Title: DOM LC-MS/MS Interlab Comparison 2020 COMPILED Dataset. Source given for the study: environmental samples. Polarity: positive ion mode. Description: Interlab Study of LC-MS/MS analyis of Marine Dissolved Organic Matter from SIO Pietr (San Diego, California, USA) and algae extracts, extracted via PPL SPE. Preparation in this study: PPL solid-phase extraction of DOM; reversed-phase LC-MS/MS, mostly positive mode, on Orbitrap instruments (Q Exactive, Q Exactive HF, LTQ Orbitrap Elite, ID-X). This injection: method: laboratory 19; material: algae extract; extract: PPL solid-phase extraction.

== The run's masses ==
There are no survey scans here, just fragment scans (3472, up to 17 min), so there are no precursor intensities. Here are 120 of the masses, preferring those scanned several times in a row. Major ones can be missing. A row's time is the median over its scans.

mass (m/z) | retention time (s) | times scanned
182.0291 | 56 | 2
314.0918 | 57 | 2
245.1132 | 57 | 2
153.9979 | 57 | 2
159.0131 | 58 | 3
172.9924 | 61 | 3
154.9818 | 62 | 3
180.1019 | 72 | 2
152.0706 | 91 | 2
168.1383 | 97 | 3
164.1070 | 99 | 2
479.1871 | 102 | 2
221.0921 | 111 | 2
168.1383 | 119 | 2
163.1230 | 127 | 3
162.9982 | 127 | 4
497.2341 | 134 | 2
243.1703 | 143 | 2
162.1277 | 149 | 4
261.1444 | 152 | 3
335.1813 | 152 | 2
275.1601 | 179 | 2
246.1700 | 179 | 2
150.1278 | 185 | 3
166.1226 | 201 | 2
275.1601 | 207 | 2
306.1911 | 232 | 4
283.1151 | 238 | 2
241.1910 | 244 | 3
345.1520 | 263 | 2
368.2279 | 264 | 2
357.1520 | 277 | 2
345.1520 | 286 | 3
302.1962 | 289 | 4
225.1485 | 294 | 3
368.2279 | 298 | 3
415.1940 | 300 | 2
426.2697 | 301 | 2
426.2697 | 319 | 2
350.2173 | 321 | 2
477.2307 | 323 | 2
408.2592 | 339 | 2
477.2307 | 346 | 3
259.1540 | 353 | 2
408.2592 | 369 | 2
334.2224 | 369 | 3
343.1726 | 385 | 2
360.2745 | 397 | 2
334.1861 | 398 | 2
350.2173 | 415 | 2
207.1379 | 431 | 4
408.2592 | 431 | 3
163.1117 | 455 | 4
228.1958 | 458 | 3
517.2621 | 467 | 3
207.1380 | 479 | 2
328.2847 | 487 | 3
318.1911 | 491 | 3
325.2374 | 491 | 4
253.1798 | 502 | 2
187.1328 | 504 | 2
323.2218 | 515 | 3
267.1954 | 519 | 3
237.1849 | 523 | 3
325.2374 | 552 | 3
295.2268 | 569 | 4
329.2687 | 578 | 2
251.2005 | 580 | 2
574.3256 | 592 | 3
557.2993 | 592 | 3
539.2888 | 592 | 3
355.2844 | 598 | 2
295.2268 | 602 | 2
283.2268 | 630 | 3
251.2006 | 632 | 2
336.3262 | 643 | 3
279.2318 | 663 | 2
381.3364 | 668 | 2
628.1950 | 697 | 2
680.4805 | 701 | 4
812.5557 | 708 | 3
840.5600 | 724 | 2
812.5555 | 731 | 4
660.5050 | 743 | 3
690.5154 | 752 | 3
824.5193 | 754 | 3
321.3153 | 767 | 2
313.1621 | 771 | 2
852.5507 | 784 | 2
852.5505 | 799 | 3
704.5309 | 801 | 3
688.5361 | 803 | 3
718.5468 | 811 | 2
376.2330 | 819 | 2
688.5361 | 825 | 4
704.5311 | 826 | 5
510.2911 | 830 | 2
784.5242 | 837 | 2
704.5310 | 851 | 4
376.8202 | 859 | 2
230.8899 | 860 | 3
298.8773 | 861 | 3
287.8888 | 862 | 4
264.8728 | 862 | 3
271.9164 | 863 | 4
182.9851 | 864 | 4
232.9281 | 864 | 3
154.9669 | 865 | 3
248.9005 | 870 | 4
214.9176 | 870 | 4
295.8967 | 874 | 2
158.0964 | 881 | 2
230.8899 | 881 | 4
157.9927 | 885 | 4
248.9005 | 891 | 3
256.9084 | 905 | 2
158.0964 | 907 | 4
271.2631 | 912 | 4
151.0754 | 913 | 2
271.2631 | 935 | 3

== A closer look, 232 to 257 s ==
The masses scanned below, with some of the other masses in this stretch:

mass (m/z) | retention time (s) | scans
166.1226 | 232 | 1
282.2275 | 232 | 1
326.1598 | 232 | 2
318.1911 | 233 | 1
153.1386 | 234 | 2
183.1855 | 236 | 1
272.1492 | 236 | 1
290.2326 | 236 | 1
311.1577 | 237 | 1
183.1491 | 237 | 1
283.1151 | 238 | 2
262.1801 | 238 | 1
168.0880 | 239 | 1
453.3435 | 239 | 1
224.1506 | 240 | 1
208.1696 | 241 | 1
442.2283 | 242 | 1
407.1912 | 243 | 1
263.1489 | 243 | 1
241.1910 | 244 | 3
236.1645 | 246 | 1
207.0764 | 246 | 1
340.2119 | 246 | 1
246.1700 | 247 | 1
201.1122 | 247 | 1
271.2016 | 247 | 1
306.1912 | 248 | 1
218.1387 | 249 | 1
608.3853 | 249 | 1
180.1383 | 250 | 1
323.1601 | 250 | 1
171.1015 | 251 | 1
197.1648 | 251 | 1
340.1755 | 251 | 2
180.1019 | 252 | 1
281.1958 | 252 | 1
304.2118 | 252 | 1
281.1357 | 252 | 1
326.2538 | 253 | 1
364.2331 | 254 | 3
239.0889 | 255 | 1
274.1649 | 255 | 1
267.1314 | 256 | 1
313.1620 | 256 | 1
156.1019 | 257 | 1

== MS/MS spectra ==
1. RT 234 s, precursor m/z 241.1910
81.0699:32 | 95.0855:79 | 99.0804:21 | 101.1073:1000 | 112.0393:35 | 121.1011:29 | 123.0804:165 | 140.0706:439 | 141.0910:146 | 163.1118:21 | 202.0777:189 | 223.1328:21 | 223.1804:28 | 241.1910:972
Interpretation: The ion is C13H25N2O2+.
Annotated peaks:
95.0855: C7H11+
101.1073: C5H13N2+
140.0706: C7H10NO2+
141.0910: C8H13O2+
241.1910: C13H25N2O2+ precursor

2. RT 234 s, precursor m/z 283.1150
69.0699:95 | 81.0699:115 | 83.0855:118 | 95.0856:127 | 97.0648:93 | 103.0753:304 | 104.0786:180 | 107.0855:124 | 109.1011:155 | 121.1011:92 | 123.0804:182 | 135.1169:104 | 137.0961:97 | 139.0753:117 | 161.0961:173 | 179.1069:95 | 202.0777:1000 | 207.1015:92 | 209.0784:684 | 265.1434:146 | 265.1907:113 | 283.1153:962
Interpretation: Tentative composition C12H20NaO6+.
Annotated peaks:
69.0699: C5H9+
81.0699: C6H9+
83.0855: C6H11+
95.0856: C7H11+
97.0648: C6H9O+
103.0753: C5H11O2+
107.0855: C8H11+
109.1011: C8H13+
135.1169: C10H15+
139.0753: C8H11O2+
161.0961: C11H13O+
179.1069: C11H15O2+
207.1015: C12H15O3+
209.0784: C9H14NaO4+
283.1153: C12H20NaO6+ precursor

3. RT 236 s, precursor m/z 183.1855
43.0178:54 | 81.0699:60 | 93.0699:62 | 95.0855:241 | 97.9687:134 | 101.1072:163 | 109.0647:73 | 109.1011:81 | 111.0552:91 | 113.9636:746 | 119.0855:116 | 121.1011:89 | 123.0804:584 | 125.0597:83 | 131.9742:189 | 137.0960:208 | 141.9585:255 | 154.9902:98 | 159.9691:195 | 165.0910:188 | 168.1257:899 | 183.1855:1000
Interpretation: Tentative composition C11H23N2+. This ion alone may not settle the call.

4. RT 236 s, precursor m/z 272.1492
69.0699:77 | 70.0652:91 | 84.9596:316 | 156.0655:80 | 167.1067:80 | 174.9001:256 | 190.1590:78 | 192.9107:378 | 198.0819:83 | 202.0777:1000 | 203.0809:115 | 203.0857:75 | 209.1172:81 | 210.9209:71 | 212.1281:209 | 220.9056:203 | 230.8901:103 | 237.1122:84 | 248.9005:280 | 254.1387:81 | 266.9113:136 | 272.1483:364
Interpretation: The ion is C13H22NO5+. This scan alone may not settle the call. Some main peaks are unassigned, so the spectrum may be mixed.

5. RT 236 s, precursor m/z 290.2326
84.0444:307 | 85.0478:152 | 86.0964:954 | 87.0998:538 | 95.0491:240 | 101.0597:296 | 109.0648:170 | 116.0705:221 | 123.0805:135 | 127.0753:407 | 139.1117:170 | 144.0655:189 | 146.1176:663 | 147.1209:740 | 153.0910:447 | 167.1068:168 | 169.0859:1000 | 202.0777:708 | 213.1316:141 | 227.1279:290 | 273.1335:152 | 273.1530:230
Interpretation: Tentative composition C15H32NO4+. This spectrum alone may not be enough to confirm it.
Annotated peaks:
95.0491: C6H7O+
101.0597: C5H9O2+
109.0648: C7H9O+
127.0753: C7H11O2+
139.1117: C9H15O+
153.0910: C9H13O2+

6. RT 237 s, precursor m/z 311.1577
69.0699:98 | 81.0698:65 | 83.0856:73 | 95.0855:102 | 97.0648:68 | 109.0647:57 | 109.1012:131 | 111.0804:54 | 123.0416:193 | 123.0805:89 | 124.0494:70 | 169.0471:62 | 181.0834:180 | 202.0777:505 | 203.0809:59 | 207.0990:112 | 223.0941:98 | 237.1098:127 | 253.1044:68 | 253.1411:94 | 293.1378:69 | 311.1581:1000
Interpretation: Tentative composition C13H24N2NaO5+. This ion alone may not settle the call.
Annotated peaks:
69.0699: C5H9+
81.0698: C6H9+
83.0856: C6H11+
95.0855: C7H11+
97.0648: C6H9O+
109.0647: C7H9O+
109.1012: C8H13+
111.0804: C7H11O+
123.0416: C5H8NaO2+
169.0471: C6H10NaO4+
181.0834: C8H14NaO3+
207.0990: C10H16NaO3+
223.0941: C10H16NaO4+
237.1098: C11H18NaO4+
253.1044: C11H18NaO5+
253.1411: C12H22NaO4+
311.1581: C13H24N2NaO5+ precursor

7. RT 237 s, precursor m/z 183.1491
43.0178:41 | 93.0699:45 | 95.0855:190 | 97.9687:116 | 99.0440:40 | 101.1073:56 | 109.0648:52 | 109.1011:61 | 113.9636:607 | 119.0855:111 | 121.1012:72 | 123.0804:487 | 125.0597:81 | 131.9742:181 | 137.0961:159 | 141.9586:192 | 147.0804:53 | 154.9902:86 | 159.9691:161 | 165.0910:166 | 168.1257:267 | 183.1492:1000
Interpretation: Tentative composition C10H19N2O+. This ion alone may not settle the call.

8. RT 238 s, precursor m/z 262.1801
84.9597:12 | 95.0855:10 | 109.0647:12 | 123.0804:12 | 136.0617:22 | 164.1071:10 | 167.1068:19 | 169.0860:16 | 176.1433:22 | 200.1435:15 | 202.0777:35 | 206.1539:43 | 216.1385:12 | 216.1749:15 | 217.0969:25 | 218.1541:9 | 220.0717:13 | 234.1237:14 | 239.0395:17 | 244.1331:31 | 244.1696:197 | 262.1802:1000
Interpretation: The ion is C16H24NO2+.
Annotated peaks:
95.0855: C7H11+
109.0647: C7H9O+
164.1071: C10H14NO+
167.1068: C10H15O2+
176.1433: C12H18N+
200.1435: C14H18N+
206.1539: C13H20NO+
216.1385: C14H18NO+
216.1749: C15H22N+
218.1541: C14H20NO+
244.1696: C16H22NO+
262.1802: C16H24NO2+ precursor

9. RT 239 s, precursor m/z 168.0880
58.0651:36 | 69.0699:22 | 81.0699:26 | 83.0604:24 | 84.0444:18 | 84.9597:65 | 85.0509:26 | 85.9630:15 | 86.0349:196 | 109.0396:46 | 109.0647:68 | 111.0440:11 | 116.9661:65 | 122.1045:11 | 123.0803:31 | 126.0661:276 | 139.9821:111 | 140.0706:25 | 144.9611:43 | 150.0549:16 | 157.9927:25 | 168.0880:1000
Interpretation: Likely formula C6H9N5O ([M+H]+, ion C6H10N5O+). Class: Triazines.
Annotated peaks:
58.0651: C3H8N+
83.0604: C4H7N2+
84.0444: C4H6NO+
109.0396: C5H5N2O+
126.0661: C5H8N3O+
168.0880: C6H10N5O+ precursor
Ranked candidates for C6H9N5O [M+H]+:
n-cyclopropylammeline, Nc1nc(O)nc(NC2CC2)n1 0.26
none of these 0.74

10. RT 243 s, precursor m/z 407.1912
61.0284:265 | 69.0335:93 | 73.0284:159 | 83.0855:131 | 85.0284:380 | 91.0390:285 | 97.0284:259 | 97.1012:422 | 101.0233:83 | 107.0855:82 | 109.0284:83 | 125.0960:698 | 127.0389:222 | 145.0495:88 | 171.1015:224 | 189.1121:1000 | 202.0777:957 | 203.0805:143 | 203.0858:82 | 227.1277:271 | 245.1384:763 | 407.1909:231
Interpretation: A weak lead: MGMG 9:1;O2, C18H32O11, [M+H-H2O]+.
Annotated peaks:
61.0284: C2H5O2+
69.0335: C4H5O+
73.0284: C3H5O2+
83.0855: C6H11+
85.0284: C4H5O2+
91.0390: C3H7O3+
97.0284: C5H5O2+
97.1012: C7H13+
101.0233: C4H5O3+
107.0855: C8H11+
109.0284: C6H5O2+
127.0389: C6H7O3+
145.0495: C6H9O4+
171.1015: C9H15O3+
189.1121: C9H17O4+
203.0858: C16H11+
227.1277: C12H19O4+
245.1384: C12H21O5+
407.1909: C18H31O10+ precursor

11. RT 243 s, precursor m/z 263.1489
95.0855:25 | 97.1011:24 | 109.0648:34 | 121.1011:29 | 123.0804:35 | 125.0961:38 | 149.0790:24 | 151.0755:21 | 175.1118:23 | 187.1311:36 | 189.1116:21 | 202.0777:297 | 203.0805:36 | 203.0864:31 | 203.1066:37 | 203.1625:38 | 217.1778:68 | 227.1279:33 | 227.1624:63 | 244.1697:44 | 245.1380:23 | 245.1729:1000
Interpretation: Tentative composition C12H23O6+. This ion alone may not settle the call. Some main peaks are unassigned, so the spectrum may be mixed.

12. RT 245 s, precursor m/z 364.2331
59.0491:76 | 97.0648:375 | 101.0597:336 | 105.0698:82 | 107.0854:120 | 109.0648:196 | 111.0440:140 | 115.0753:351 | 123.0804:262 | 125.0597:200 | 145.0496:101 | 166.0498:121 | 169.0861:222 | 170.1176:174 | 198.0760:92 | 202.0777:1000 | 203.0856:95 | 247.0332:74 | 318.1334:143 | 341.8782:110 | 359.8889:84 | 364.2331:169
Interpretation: Tentative composition C17H34NO7+.
Annotated peaks:
59.0491: C3H7O+
97.0648: C6H9O+
101.0597: C5H9O2+
105.0698: C8H9+
107.0854: C8H11+
109.0648: C7H9O+
111.0440: C6H7O2+
115.0753: C6H11O2+
125.0597: C7H9O2+
145.0496: C6H9O4+
166.0498: C8H8NO3+
169.0861: C9H13O3+
170.1176: C9H16NO2+
198.0760: C9H12NO4+
364.2331: C17H34NO7+ precursor

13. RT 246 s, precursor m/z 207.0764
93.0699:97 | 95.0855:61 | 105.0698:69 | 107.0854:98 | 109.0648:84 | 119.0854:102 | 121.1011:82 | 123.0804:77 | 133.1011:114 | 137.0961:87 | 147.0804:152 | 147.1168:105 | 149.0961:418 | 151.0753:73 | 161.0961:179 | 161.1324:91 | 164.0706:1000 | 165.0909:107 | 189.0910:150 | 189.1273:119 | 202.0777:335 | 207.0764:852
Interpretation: Tentative composition C10H11N2O3+. May be an in-source fragment.

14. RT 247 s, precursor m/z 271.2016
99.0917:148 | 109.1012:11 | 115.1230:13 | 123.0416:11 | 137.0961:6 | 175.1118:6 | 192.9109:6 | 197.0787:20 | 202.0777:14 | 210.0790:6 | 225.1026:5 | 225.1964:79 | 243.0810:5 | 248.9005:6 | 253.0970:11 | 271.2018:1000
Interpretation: Likely formula C14H26N2O3 ([M+H]+, ion C14H27N2O3+).
Annotated peaks:
99.0917: C5H11N2+
109.1012: C8H13+
115.1230: C6H15N2+
175.1118: C12H15O+
225.1964: C13H25N2O+
271.2018: C14H27N2O3+ precursor

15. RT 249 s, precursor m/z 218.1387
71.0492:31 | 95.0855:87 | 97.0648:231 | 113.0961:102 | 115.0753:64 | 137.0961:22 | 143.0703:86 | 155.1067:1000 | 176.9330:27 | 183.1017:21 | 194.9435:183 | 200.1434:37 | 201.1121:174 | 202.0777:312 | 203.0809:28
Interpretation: Likely formula C10H16O4 ([M+NH4]+, ion C10H20NO4+).
Annotated peaks:
95.0855: C7H11+
97.0648: C6H9O+
113.0961: C7H13O+
115.0753: C6H11O2+
143.0703: C7H11O3+
155.1067: C9H15O2+
201.1121: C10H17O4+

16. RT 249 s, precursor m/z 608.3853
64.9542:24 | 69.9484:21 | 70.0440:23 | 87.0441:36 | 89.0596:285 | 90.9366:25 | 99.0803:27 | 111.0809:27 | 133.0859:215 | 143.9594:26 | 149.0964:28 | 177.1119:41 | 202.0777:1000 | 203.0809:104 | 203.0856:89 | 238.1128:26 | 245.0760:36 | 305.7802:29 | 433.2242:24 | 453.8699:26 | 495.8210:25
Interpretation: [M+NH4]+ of C26H54O14; a weak lead is HO-PEG13-OH, OCCOCCOCCOCCOCCOCCOCCOCCOCCOCCOCCOCCOCCO or something close to it. Class: Organooxygen compounds.
Annotated peaks:
89.0596: C4H9O2+
133.0859: C6H13O3+
177.1119: C8H17O4+
203.0856: C16H11+
Ranked candidates for C26H54O14 [M+NH4]+:
HO-PEG13-OH, OCCOCCOCCOCCOCCOCCOCCOCCOCCOCCOCCOCCOCCO 0.38
none of these 0.62

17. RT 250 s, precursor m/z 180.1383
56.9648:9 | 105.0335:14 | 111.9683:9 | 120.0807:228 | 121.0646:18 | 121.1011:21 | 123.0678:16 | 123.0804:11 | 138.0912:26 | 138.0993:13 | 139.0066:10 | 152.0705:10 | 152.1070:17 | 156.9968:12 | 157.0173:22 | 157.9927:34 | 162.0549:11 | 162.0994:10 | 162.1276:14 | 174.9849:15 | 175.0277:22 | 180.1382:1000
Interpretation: The ion is C11H18NO+.
Annotated peaks:
120.0807: C8H10N+
121.0646: C8H9O+
138.0912: C8H12NO+
152.1070: C9H14NO+
162.1276: C11H16N+
180.1382: C11H18NO+ precursor

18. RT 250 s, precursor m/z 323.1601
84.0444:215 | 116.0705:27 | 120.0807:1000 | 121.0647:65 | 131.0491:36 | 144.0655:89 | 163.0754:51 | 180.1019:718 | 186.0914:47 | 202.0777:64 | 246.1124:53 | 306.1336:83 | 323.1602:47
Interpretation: The ion is C16H23N2O5+. Class: Carboxylic acids and derivatives.
Annotated peaks:
84.0444: C4H6NO+
120.0807: C8H10N+
121.0647: C8H9O+
144.0655: C6H10NO3+
163.0754: C10H11O2+
180.1019: C10H14NO2+
186.0914: C12H12NO+
246.1124: C14H16NO3+
306.1336: C16H20NO5+
323.1602: C16H23N2O5+ precursor

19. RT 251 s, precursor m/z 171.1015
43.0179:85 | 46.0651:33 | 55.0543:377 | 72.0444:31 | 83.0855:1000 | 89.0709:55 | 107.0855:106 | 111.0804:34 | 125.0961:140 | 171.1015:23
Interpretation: The ion is C9H15O3+.
Annotated peaks:
43.0179: C2H3O+
55.0543: C4H7+
83.0855: C6H11+
107.0855: C8H11+
171.1015: C9H15O3+ precursor

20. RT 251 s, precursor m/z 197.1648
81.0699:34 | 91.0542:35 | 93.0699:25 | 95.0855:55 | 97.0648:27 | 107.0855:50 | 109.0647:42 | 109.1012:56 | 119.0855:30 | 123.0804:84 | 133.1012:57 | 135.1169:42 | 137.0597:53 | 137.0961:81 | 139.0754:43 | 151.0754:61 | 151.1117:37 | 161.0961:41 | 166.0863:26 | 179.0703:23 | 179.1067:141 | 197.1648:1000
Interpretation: Tentative composition C11H21N2O+.
Annotated peaks:
81.0699: C6H9+
91.0542: C7H7+
93.0699: C7H9+
95.0855: C7H11+
97.0648: C6H9O+
107.0855: C8H11+
109.0647: C7H9O+
109.1012: C8H13+
119.0855: C9H11+
133.1012: C10H13+
135.1169: C10H15+
151.1117: C10H15O+
197.1648: C11H21N2O+ precursor

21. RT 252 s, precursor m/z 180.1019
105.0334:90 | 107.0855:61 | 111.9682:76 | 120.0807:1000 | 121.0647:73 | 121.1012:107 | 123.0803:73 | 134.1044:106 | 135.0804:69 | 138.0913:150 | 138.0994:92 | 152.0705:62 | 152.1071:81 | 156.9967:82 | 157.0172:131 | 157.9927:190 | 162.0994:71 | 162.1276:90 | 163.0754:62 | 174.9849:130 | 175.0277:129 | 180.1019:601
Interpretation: Neutral losses: C2H2O to 138.0913, C2H4O2 to 120.0807. Ranked ion formulas (unconfirmed): C10H14NO2+ 0.74. Top candidate: [M+H]+ of C10H13NO2. Assuming C10H14NO2+: fragments: 163.0754 C10H11O2+, 152.1071 C9H14NO+, 152.0705 C8H10NO2+, 138.0913 C8H12NO+, 135.0804 C9H11O+, 121.0647 C8H9O+, 120.0807 C8H10N+, 107.0855 C8H11+, 105.0334 C7H5O+. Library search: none.

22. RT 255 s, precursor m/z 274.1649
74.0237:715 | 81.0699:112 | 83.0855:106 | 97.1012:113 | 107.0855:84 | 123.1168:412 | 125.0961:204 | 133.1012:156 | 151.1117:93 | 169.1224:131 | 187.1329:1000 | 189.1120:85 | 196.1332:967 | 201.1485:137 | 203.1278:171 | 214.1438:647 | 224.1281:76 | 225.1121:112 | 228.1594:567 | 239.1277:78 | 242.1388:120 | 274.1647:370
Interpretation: Likely formula C13H23NO5 ([M+H]+, ion C13H24NO5+).
Annotated peaks:
74.0237: C2H4NO2+
81.0699: C6H9+
83.0855: C6H11+
97.1012: C7H13+
107.0855: C8H11+
133.1012: C10H13+
151.1117: C10H15O+
169.1224: C10H17O2+
187.1329: C10H19O3+
189.1120: C9H17O4+
196.1332: C11H18NO2+
201.1485: C11H21O3+
203.1278: C10H19O4+
214.1438: C11H20NO3+
224.1281: C12H18NO3+
225.1121: C12H17O4+
228.1594: C12H22NO3+
239.1277: C13H19O4+
242.1388: C12H20NO4+
274.1647: C13H24NO5+ precursor

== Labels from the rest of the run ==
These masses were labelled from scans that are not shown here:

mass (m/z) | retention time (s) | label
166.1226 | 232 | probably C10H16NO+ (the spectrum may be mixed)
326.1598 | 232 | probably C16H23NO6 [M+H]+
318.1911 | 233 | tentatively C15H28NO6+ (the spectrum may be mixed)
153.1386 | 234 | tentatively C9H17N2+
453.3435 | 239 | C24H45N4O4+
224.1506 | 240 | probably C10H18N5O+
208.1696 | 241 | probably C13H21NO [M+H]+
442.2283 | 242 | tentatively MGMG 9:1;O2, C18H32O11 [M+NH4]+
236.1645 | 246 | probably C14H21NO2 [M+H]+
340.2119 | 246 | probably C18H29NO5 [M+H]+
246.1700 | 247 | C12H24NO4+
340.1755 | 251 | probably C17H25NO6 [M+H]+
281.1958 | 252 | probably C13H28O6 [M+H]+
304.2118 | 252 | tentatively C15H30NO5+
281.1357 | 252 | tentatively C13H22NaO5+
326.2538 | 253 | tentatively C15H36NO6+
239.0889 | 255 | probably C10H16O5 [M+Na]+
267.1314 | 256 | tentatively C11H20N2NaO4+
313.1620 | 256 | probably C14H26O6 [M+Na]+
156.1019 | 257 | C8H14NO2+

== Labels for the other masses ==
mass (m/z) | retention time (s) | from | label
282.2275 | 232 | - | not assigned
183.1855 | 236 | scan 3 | tentatively C11H23N2+
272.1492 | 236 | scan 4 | probably C13H22NO5+ (the spectrum may be mixed)
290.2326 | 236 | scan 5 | tentatively C15H32NO4+
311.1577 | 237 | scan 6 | tentatively C13H24N2NaO5+
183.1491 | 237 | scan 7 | tentatively C10H19N2O+
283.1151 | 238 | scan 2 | tentatively C12H20NaO6+
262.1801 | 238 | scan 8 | C16H24NO2+
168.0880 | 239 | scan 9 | probably C6H9N5O [M+H]+
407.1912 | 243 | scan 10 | tentatively MGMG 9:1;O2, C18H32O11 [M+H-H2O]+
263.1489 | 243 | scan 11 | tentatively C12H23O6+ (the spectrum may be mixed)
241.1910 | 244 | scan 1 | C13H25N2O2+
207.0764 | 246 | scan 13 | tentatively C10H11N2O3+
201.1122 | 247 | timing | probably [M+H]+ of the molecule that gives 218.1387 (C10H16O4)
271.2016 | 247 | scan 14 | probably C14H26N2O3 [M+H]+
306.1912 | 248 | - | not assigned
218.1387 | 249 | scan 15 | probably C10H16O4 [M+NH4]+
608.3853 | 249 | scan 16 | tentatively HO-PEG13-OH or an isomer, C26H54O14 [M+NH4]+, usually a lab contaminant
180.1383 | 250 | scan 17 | C11H18NO+
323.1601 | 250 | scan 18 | C16H23N2O5+
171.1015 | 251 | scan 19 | C9H15O3+
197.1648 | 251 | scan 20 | tentatively C11H21N2O+
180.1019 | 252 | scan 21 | not assigned
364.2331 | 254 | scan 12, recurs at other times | tentatively C17H34NO7+ (perhaps background, or a peak's tail)
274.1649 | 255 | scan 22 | probably C13H23NO5 [M+H]+

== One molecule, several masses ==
- At 249 s, 2 masses probably come from one molecule, C10H16O4: 218.1387 [M+NH4]+ and 201.1122 [M+H]+.